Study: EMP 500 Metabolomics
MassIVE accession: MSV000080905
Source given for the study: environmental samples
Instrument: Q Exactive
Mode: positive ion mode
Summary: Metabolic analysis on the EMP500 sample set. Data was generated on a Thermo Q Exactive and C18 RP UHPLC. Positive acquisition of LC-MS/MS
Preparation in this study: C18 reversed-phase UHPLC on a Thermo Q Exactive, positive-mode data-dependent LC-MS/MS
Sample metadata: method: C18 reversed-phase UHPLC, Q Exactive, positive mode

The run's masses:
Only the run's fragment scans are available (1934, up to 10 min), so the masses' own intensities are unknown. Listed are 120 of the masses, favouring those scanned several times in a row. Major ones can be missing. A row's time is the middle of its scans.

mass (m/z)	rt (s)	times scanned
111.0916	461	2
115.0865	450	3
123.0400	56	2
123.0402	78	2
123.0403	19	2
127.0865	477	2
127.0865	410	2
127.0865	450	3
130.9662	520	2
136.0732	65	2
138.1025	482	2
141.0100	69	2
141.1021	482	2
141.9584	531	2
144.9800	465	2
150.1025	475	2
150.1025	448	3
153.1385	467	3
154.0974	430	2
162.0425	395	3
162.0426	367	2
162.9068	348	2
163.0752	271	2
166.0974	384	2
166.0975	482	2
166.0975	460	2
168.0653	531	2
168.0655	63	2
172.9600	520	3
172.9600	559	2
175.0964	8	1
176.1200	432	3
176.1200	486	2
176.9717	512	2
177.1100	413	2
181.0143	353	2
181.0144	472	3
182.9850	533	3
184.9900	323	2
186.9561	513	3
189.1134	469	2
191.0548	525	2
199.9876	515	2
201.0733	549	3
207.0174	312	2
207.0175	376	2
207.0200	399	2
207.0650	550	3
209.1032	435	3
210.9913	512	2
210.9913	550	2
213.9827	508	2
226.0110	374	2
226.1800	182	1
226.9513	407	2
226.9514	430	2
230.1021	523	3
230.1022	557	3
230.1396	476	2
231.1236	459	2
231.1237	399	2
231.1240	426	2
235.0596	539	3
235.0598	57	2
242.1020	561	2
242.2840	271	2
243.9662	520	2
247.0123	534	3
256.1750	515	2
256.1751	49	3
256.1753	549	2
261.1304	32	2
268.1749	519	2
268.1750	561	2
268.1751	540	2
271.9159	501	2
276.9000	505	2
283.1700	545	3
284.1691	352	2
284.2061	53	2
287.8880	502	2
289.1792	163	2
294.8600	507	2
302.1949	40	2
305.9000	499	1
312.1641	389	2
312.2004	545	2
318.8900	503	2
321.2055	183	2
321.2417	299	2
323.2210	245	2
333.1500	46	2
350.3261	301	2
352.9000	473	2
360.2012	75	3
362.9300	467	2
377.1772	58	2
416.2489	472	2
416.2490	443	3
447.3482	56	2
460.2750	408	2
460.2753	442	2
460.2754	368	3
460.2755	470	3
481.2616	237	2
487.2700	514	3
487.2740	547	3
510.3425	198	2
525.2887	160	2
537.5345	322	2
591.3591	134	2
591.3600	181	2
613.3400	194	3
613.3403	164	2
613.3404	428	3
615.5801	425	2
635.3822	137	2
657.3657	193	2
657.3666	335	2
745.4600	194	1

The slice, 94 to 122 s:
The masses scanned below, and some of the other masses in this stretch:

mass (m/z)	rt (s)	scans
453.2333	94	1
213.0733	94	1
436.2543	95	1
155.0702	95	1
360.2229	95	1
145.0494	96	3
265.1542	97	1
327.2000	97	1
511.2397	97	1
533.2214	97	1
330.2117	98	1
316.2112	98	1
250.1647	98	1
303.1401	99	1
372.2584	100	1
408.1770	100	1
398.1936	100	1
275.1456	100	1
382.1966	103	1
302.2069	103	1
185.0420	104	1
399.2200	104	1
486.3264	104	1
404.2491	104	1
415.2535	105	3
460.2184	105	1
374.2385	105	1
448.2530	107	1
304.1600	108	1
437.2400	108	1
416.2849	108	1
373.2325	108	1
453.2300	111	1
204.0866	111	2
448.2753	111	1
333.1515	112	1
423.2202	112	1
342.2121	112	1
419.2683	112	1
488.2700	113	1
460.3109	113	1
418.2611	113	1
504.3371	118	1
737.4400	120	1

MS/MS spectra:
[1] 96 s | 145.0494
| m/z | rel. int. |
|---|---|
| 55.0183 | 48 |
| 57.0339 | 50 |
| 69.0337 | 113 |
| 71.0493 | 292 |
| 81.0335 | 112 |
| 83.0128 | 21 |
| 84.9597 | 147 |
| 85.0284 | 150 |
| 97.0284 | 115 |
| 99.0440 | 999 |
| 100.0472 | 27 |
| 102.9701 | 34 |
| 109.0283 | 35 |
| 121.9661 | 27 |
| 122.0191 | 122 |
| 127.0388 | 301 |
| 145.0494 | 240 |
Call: Level 3: related to the [M+H-H2O]+ ion of Monomethyl glutaric acid, COC(=O)CCCC(=O)O, with +O (+15.9949 Da). Ion formula C6H9O4+. Probably an extra oxygen (hydroxylated or oxidized form); the site is not known. Treat the relationship as a lead only.
Assigned peaks: 55.0183: C3H3O+ (C3H6O3 lost); 57.0339: C3H5O+ (C3H4O3 lost); 69.0337: C4H5O+ (C2H4O3 lost); 71.0493: C4H7O+ (C2H2O3 lost); 81.0335: C5H5O+ (CH2O2 + H2O lost); 85.0284: C4H5O2+ (C2H4O2 lost); 97.0284: C5H5O2+ (CH4O2 lost); 99.0440: C5H7O2+ (CH2O2 lost); 127.0388: C6H7O3+ (H2O lost); 145.0494: C6H9O4+ precursor

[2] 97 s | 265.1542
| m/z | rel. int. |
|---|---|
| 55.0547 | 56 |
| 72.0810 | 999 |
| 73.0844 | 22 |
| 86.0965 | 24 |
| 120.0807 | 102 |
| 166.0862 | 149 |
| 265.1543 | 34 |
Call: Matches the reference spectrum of Valylphenylalanine. Formula C14H20N2O3, ion [M+H]+, structure CC(C)C(N)C(=O)NC(Cc1ccccc1)C(=O)O. (Organic acids and derivatives / Carboxylic acids and derivatives).
Assigned peaks: 55.0547: C4H7+; 72.0810: C4H10N+ valine immonium; 86.0965: C5H12N+; 120.0807: C8H10N+ phenylalanine immonium; 166.0862: C9H12NO2+ (piece *NC(Cc1ccccc1)C(=O)O); 265.1543: C14H21N2O3+ precursor

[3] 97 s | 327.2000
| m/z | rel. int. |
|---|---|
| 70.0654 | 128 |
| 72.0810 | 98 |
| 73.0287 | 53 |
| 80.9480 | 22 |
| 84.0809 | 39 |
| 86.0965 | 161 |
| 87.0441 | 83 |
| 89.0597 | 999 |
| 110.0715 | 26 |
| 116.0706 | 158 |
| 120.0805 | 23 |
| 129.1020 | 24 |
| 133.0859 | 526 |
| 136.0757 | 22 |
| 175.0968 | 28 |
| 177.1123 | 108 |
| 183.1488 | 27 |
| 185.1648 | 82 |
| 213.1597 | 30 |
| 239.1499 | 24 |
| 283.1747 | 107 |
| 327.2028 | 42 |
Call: Small ions: 116.0706 C5H10NO2+, 89.0597 C4H9O2+, 87.0441 C4H7O2+, 86.0965 C5H12N+, 73.0287 C3H5O2+, 72.0810 C4H10N+, 70.0654 C4H8N+. Often a marker: 89.0597 (polyethylene glycol unit); isomers are possible.

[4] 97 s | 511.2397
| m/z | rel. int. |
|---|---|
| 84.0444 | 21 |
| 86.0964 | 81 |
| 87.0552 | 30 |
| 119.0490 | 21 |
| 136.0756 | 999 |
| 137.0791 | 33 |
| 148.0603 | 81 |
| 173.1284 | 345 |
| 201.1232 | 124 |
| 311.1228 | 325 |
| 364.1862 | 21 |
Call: Likely formula C23H34N4O9 ([M+H]+, ion C23H35N4O9+). Estimated probability 0.98. Class: Polypeptides.
Assigned peaks: 86.0964: C5H12N+; 136.0756: C8H10NO+; 148.0603: C5H10NO4+; 173.1284: C8H17N2O2+; 201.1232: C9H17N2O3+; 311.1228: C14H19N2O6+

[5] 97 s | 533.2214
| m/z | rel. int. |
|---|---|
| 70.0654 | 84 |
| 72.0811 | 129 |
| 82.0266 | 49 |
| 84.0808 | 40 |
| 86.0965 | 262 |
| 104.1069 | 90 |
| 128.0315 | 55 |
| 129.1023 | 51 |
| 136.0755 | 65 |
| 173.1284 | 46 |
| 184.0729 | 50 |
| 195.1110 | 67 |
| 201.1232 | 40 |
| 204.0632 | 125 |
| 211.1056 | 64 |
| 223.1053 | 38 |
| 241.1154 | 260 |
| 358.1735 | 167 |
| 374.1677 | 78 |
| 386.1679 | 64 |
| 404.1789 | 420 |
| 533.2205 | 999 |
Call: Elutes with scan 4, and the two masses fit one molecule, C23H34N4O9, as [M+H]+ there and [M+Na]+ here. That would make the ion C23H34N4NaO9+.
Assigned peaks: 70.0654: C4H8N+; 72.0811: C4H10N+; 82.0266: C2H5NNaO+; 84.0808: C5H10N+; 86.0965: C5H12N+; 104.1069: C5H14NO+; 128.0315: C3H7NNaO3+; 129.1023: C6H13N2O+; 136.0755: C8H10NO+; 173.1284: C8H17N2O2+; 195.1110: C8H16N2NaO2+; 201.1232: C9H17N2O3+; 204.0632: C9H11NNaO3+; 211.1056: C8H16N2NaO3+; 223.1053: C9H16N2NaO3+; 241.1154: C9H18N2NaO4+; 358.1735: C17H25N3NaO4+; 374.1677: C17H25N3NaO5+; 386.1679: C18H25N3NaO5+; 404.1789: C18H27N3NaO6+; 533.2205: C23H34N4NaO9+ precursor

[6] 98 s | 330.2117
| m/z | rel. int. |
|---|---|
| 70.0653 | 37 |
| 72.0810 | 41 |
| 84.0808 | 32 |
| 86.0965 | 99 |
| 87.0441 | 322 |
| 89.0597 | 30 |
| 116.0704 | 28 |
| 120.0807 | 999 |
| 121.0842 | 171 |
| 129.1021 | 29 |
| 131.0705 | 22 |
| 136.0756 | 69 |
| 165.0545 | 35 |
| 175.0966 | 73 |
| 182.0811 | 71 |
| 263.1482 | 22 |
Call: Ion formula probably C13H32NO8+. This ion alone may not settle the call. Estimated probability 0.81.
Assigned peaks: 72.0810: C4H10N+; 86.0965: C5H12N+; 87.0441: C4H7O2+; 120.0807: C8H10N+; 136.0756: C8H10NO+; 175.0966: C8H15O4+

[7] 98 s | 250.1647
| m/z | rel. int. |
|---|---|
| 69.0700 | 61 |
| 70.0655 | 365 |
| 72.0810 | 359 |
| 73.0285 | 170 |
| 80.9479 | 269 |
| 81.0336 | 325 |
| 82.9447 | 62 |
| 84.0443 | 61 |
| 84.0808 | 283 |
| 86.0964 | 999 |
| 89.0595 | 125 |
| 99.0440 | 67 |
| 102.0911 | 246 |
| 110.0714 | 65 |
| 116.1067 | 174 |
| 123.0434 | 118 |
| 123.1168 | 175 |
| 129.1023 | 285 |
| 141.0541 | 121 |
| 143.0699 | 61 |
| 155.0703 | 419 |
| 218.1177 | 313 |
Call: Ion formula probably C11H24NO5+. Estimated probability 0.57.
Assigned peaks: 69.0700: C5H9+; 70.0655: C4H8N+; 72.0810: C4H10N+; 73.0285: C3H5O2+; 81.0336: C5H5O+; 84.0443: C4H6NO+; 84.0808: C5H10N+; 86.0964: C5H12N+; 89.0595: C4H9O2+; 99.0440: C5H7O2+; 102.0911: C5H12NO+; 116.1067: C6H14NO+; 123.0434: C7H7O2+; 123.1168: C9H15+; 155.0703: C8H11O3+

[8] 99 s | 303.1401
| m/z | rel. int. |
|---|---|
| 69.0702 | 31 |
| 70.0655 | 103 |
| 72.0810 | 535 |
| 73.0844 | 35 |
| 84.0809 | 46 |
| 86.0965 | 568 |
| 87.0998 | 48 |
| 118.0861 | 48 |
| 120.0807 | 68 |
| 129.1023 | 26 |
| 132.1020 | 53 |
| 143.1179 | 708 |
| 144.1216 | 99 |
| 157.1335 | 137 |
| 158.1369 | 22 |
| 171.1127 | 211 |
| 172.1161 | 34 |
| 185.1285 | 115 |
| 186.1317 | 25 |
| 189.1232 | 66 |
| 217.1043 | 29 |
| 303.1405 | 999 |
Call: Small ions: 86.0965 C5H12N+, 84.0809 C5H10N+, 72.0810 C4H10N+, 70.0655 C4H8N+. Often a marker: 86.0965 (leucine or isoleucine immonium); isomers are possible.

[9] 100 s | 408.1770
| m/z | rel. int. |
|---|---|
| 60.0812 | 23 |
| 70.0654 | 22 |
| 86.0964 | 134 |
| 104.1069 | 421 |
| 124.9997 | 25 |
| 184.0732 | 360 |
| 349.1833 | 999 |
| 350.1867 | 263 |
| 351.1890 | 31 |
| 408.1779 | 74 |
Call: Small ions: 104.1069 C5H14NO+, 86.0964 C5H12N+. Often a marker: 104.1069 (choline); isomers are possible.

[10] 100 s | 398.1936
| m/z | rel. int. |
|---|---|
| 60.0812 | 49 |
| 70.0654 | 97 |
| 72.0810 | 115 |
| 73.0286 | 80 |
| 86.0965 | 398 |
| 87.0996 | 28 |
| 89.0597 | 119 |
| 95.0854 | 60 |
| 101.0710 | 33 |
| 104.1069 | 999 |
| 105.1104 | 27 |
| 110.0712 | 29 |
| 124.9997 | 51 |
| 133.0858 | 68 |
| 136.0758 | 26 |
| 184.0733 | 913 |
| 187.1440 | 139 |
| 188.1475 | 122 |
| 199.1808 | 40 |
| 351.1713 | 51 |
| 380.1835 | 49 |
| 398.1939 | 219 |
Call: A weak lead: LPC 8:1;O, C16H32NO8P, [M+H]+. Estimated probability 0.56.
Assigned peaks: 60.0812: C3H10N+; 70.0654: C4H8N+; 72.0810: C4H10N+; 73.0286: C3H5O2+; 86.0965: C5H12N+; 89.0597: C4H9O2+; 95.0854: C7H11+; 104.1069: C5H14NO+; 124.9997: C2H6O4P+; 184.0733: C5H15NO4P+; 380.1835: C16H31NO7P+ (H2O lost); 398.1939: C16H33NO8P+ precursor

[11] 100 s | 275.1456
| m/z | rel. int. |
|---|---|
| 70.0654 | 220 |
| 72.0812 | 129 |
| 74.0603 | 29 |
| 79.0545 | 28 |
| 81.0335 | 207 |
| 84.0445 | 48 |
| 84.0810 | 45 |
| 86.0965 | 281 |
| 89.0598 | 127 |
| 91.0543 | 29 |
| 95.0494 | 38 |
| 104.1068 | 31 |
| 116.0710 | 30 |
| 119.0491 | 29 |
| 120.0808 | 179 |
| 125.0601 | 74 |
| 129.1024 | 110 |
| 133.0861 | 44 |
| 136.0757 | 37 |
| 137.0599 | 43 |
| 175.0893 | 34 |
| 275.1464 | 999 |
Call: Small ions: 95.0494 C6H7O+, 91.0543 C7H7+, 89.0598 C4H9O2+, 81.0335 C5H5O+, 79.0545 C6H7+, 74.0603 C3H8NO+, 72.0812 C4H10N+, 70.0654 C4H8N+. Often a marker: 89.0598 (polyethylene glycol unit), 70.0654 (proline immonium); isomers are possible.

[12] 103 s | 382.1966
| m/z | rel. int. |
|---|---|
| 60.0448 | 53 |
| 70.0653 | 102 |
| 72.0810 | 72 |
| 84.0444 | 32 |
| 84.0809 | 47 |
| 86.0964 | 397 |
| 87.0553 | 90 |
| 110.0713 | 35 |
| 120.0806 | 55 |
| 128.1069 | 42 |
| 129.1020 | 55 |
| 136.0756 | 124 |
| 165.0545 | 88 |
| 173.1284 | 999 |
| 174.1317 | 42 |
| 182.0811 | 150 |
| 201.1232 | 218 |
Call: Likely formula C18H27N3O6 ([M+H]+, ion C18H28N3O6+). Estimated probability 1.00. Class: Polypeptides.
Assigned peaks: 60.0448: C2H6NO+; 70.0653: C4H8N+; 72.0810: C4H10N+; 84.0809: C5H10N+; 86.0964: C5H12N+; 87.0553: C3H7N2O+; 120.0806: C8H10N+; 128.1069: C7H14NO+; 129.1020: C6H13N2O+; 136.0756: C8H10NO+; 165.0545: C9H9O3+; 173.1284: C8H17N2O2+; 182.0811: C9H12NO3+; 201.1232: C9H17N2O3+

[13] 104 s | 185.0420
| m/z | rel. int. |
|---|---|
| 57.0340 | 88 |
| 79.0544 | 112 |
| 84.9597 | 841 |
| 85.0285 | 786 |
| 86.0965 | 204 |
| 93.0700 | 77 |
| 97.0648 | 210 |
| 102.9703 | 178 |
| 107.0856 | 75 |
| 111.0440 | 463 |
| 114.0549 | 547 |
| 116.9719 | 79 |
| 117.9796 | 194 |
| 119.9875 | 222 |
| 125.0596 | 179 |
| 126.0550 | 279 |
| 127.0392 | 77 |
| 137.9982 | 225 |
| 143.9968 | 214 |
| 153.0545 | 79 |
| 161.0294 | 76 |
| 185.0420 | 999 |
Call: Small ions: 85.0285 C4H5O2+, 57.0340 C3H5O+.

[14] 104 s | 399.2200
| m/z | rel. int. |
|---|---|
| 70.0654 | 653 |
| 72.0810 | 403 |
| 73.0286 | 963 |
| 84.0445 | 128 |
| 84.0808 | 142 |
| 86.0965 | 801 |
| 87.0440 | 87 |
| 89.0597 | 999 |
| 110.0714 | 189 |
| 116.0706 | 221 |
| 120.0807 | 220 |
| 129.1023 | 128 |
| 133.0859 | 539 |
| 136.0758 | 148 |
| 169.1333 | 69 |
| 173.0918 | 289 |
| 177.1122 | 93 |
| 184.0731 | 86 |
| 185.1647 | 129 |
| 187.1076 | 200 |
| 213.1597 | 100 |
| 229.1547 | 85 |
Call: Small ions: 173.0918 C7H13N2O3+, 136.0758 C8H10NO+, 129.1023 C6H13N2O+, 120.0807 C8H10N+, 116.0706 C5H10NO2+, 110.0714 C5H8N3+, 89.0597 C4H9O2+, 87.0440 C4H7O2+, 86.0965 C5H12N+, 84.0808 C5H10N+, 84.0445 C4H6NO+, 73.0286 C3H5O2+, 72.0810 C4H10N+, 70.0654 C4H8N+. Often a marker: 120.0807 (phenylalanine immonium), 110.0714 (histidine immonium), 89.0597 (polyethylene glycol unit); isomers are possible.

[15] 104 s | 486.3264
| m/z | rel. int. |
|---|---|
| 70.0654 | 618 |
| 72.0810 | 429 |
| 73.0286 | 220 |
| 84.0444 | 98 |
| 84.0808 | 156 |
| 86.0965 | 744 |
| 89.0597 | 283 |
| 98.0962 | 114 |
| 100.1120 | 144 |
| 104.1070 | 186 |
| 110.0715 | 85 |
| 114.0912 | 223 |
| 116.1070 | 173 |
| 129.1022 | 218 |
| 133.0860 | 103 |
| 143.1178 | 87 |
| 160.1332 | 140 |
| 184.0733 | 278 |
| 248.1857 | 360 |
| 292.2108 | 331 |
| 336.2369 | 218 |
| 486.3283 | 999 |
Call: Ranked ion formulas (unconfirmed): C22H48NO10+ 0.41. Small ions: 160.1332 C8H18NO2+, 143.1178 C7H15N2O+, 129.1022 C6H13N2O+, 116.1070 C6H14NO+, 114.0912 C6H12NO+, 110.0715 C5H8N3+, 104.1070 C5H14NO+, 100.1120 C6H14N+, 98.0962 C6H12N+, 89.0597 C4H9O2+, 86.0965 C5H12N+, 84.0808 C5H10N+, 84.0444 C4H6NO+, 73.0286 C3H5O2+, 72.0810 C4H10N+, 70.0654 C4H8N+. Often a marker: 104.1070 (choline), 89.0597 (polyethylene glycol unit), 84.0808 (lysine or pipecolate immonium); isomers are possible.

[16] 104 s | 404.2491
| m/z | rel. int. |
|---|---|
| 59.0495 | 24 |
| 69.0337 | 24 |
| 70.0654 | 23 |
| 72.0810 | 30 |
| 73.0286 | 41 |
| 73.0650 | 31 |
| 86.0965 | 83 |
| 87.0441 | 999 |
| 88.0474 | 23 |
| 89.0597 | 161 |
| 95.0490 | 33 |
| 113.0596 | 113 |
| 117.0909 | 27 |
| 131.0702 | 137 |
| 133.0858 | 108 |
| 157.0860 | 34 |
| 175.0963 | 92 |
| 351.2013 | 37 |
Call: Ion formula probably C16H38NO10+. This ion alone may not settle the call. Estimated probability 0.85.
Assigned peaks: 73.0286: C3H5O2+; 86.0965: C5H12N+; 87.0441: C4H7O2+; 89.0597: C4H9O2+; 113.0596: C6H9O2+; 131.0702: C6H11O3+; 175.0963: C8H15O4+

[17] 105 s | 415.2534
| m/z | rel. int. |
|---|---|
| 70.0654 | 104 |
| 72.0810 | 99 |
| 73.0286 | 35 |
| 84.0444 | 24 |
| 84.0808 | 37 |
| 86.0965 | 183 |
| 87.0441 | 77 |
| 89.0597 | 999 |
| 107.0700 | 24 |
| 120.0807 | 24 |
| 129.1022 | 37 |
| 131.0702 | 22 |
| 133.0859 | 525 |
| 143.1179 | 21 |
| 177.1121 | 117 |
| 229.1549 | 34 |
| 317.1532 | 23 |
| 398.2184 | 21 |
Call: Small ions: 89.0597 C4H9O2+, 87.0441 C4H7O2+, 86.0965 C5H12N+, 72.0810 C4H10N+, 70.0654 C4H8N+. Often a marker: 89.0597 (polyethylene glycol unit), 86.0965 (leucine or isoleucine immonium); isomers are possible.

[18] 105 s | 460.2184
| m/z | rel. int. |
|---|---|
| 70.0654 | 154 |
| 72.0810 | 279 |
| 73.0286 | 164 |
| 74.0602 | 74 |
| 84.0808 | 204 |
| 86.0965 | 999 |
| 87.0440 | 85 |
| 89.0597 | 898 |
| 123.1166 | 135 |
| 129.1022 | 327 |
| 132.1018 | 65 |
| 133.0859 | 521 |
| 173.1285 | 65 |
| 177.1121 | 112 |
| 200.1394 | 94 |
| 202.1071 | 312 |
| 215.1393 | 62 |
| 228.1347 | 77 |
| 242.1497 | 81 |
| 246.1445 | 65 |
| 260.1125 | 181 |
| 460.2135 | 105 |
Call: Ion formula probably C25H31N3NaO4+. This scan alone may not settle the call. Estimated probability 0.74.
Assigned peaks: 70.0654: C4H8N+; 72.0810: C4H10N+; 73.0286: C3H5O2+; 74.0602: C3H8NO+; 84.0808: C5H10N+; 86.0965: C5H12N+; 87.0440: C4H7O2+; 123.1166: C9H15+; 129.1022: C6H13N2O+; 132.1018: C6H14NO2+; 173.1285: C8H17N2O2+; 200.1394: C9H18N3O2+; 202.1071: C9H16NO4+; 215.1393: C10H19N2O3+; 228.1347: C10H18N3O3+; 242.1497: C11H20N3O3+; 246.1445: C10H20N3O4+; 260.1125: C12H17N2NaO3+•
Structure candidates for C25H31N3O4 [M+Na]+, most likely first: Dicoumaroyl Spermidine, O=C(C=Cc1ccc(O)cc1)NCCCCNCCCNC(=O)C=Cc1ccc(O)cc1, p=0.09; O=C1CC(c2ccc(O)cc2)NCCCN(C(=O)C=Cc2ccc(O)cc2)CCCCN1, p=0.08; Lunarine, O=C1CCC23C=CC(=O)NCCCCNCCCNC(=O)C=Cc4ccc(c2c4)OC3C1, p=0.05; other, p=0.78

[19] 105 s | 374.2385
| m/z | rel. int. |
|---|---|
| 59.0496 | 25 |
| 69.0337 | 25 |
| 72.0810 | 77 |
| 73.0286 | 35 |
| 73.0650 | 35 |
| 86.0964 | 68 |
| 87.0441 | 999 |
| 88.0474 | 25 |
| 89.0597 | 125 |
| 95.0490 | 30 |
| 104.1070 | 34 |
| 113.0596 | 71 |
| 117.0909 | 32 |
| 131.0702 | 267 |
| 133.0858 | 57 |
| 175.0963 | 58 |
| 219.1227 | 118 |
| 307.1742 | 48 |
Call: Ion formula probably C15H36NO9+. Estimated probability 0.66.
Assigned peaks: 87.0441: C4H7O2+; 89.0597: C4H9O2+; 113.0596: C6H9O2+; 131.0702: C6H11O3+; 175.0963: C8H15O4+; 307.1742: C14H27O7+
Structure candidates for C15H32O9 [M+NH4]+, most likely first: COC(O)COCCOCCOCCOCCOCCOCCO, p=0.41; other, p=0.59

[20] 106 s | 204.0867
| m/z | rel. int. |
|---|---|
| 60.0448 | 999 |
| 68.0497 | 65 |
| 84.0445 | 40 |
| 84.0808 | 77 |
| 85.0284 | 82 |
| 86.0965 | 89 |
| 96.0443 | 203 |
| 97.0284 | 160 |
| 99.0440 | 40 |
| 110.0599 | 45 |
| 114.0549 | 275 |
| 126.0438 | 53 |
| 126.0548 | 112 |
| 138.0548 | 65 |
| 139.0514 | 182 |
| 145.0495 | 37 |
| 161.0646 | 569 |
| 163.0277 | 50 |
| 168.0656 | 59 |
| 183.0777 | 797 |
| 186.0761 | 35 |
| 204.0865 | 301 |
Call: Ion formula C8H14NO5+; adduct and structure open. Estimated probability 0.92.
Assigned peaks: 60.0448: C2H6NO+; 68.0497: C4H6N+; 84.0445: C4H6NO+; 84.0808: C5H10N+; 85.0284: C4H5O2+; 86.0965: C5H12N+; 96.0443: C5H6NO+; 97.0284: C5H5O2+; 99.0440: C5H7O2+; 110.0599: C6H8NO+ (C2H6O4 lost); 114.0549: C5H8NO2+ (C3H6O3 lost); 126.0548: C6H8NO2+ (C2H6O3 lost); 138.0548: C7H8NO2+; 168.0656: C8H10NO3+ (2 H2O lost); 204.0865: C8H14NO5+ precursor

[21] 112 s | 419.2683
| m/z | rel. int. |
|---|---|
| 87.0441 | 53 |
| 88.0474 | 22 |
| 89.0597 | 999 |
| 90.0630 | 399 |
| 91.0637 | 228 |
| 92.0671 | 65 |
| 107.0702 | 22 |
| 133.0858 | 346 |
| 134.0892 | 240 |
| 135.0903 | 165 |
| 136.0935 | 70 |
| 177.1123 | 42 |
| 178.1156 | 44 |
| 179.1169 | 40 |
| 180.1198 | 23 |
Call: Small ions: 89.0597 C4H9O2+, 87.0441 C4H7O2+. Often a marker: 89.0597 (polyethylene glycol unit); isomers are possible.

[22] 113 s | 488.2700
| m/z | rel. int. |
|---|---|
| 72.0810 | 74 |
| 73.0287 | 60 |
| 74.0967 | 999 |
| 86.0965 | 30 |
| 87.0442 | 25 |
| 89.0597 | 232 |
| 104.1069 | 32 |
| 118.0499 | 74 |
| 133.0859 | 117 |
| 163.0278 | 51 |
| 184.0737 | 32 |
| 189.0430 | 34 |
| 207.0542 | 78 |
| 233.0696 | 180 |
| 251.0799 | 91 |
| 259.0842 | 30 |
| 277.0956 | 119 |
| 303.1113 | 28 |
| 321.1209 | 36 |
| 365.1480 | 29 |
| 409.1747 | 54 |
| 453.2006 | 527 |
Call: Ion formula probably C20H42NO12+. Estimated probability 0.78.
Assigned peaks: 72.0810: C4H10N+; 73.0287: C3H5O2+; 74.0967: C4H12N+; 89.0597: C4H9O2+; 118.0499: C4H8NO3+

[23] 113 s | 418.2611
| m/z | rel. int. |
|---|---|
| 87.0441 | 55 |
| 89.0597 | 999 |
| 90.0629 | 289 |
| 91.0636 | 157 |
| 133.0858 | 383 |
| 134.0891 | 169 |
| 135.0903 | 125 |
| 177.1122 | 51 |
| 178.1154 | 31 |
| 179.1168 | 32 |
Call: Small ions: 89.0597 C4H9O2+, 87.0441 C4H7O2+. Often a marker: 89.0597 (polyethylene glycol unit); isomers are possible.

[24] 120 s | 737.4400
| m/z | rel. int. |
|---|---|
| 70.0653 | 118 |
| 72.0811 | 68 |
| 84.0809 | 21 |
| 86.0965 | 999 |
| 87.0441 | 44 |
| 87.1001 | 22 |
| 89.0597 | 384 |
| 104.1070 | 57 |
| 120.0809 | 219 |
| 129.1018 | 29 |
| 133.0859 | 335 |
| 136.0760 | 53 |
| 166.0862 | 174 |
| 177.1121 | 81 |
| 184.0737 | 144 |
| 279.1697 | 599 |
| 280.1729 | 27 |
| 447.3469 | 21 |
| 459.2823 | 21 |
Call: Ranked ion formulas (unconfirmed): C39H65N2O9S+ 0.21. Small ions: 136.0760 C8H10NO+, 120.0809 C8H10N+, 104.1070 C5H14NO+, 89.0597 C4H9O2+, 86.0965 C5H12N+, 72.0811 C4H10N+, 70.0653 C4H8N+. Often a marker: 120.0809 (phenylalanine immonium), 89.0597 (polyethylene glycol unit); isomers are possible.

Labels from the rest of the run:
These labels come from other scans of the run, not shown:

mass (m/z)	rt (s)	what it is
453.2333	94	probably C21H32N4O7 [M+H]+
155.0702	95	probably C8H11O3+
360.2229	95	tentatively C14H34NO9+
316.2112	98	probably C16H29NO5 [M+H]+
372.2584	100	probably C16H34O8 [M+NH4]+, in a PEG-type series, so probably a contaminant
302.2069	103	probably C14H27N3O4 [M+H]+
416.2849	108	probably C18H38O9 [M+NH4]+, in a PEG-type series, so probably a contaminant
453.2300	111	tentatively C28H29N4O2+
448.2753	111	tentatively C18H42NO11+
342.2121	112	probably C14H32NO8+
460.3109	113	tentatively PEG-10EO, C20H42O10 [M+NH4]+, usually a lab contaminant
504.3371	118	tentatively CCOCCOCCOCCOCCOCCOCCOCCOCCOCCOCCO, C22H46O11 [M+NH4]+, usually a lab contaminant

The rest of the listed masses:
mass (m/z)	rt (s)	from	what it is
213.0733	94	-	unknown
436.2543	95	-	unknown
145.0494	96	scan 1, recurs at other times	C6H9O4+ (perhaps background, or a peak's tail)
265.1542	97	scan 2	putatively Valylphenylalanine, C14H20N2O3 [M+H]+
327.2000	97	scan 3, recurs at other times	unknown (perhaps background, or a peak's tail)
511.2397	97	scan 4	probably C23H34N4O9 [M+H]+
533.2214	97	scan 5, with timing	probably [M+Na]+ of the molecule that gives 511.2397 (C23H34N4O9)
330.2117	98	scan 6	tentatively C13H32NO8+
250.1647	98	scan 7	tentatively C11H24NO5+
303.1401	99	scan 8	unknown
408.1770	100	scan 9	unknown
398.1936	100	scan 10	tentatively LPC 8:1;O, C16H32NO8P [M+H]+
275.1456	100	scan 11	unknown
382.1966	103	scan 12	probably C18H27N3O6 [M+H]+
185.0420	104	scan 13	unknown
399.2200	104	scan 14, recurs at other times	unknown (perhaps background, or a peak's tail)
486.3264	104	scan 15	unknown
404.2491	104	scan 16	tentatively C16H38NO10+
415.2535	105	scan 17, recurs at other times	unknown (perhaps background, or a peak's tail)
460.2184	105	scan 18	tentatively C25H31N3NaO4+
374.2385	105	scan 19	tentatively C15H36NO9+
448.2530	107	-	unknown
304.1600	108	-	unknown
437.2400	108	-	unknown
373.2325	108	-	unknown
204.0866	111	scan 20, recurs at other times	C8H14NO5+ (perhaps background, or a peak's tail)
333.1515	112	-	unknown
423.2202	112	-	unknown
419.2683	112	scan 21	unknown
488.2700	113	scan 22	tentatively C20H42NO12+
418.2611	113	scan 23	unknown
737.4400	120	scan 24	unknown

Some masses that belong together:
- At 97 s, 2 masses probably come from one molecule, C23H34N4O9: 511.2397 [M+H]+ and 533.2214 [M+Na]+.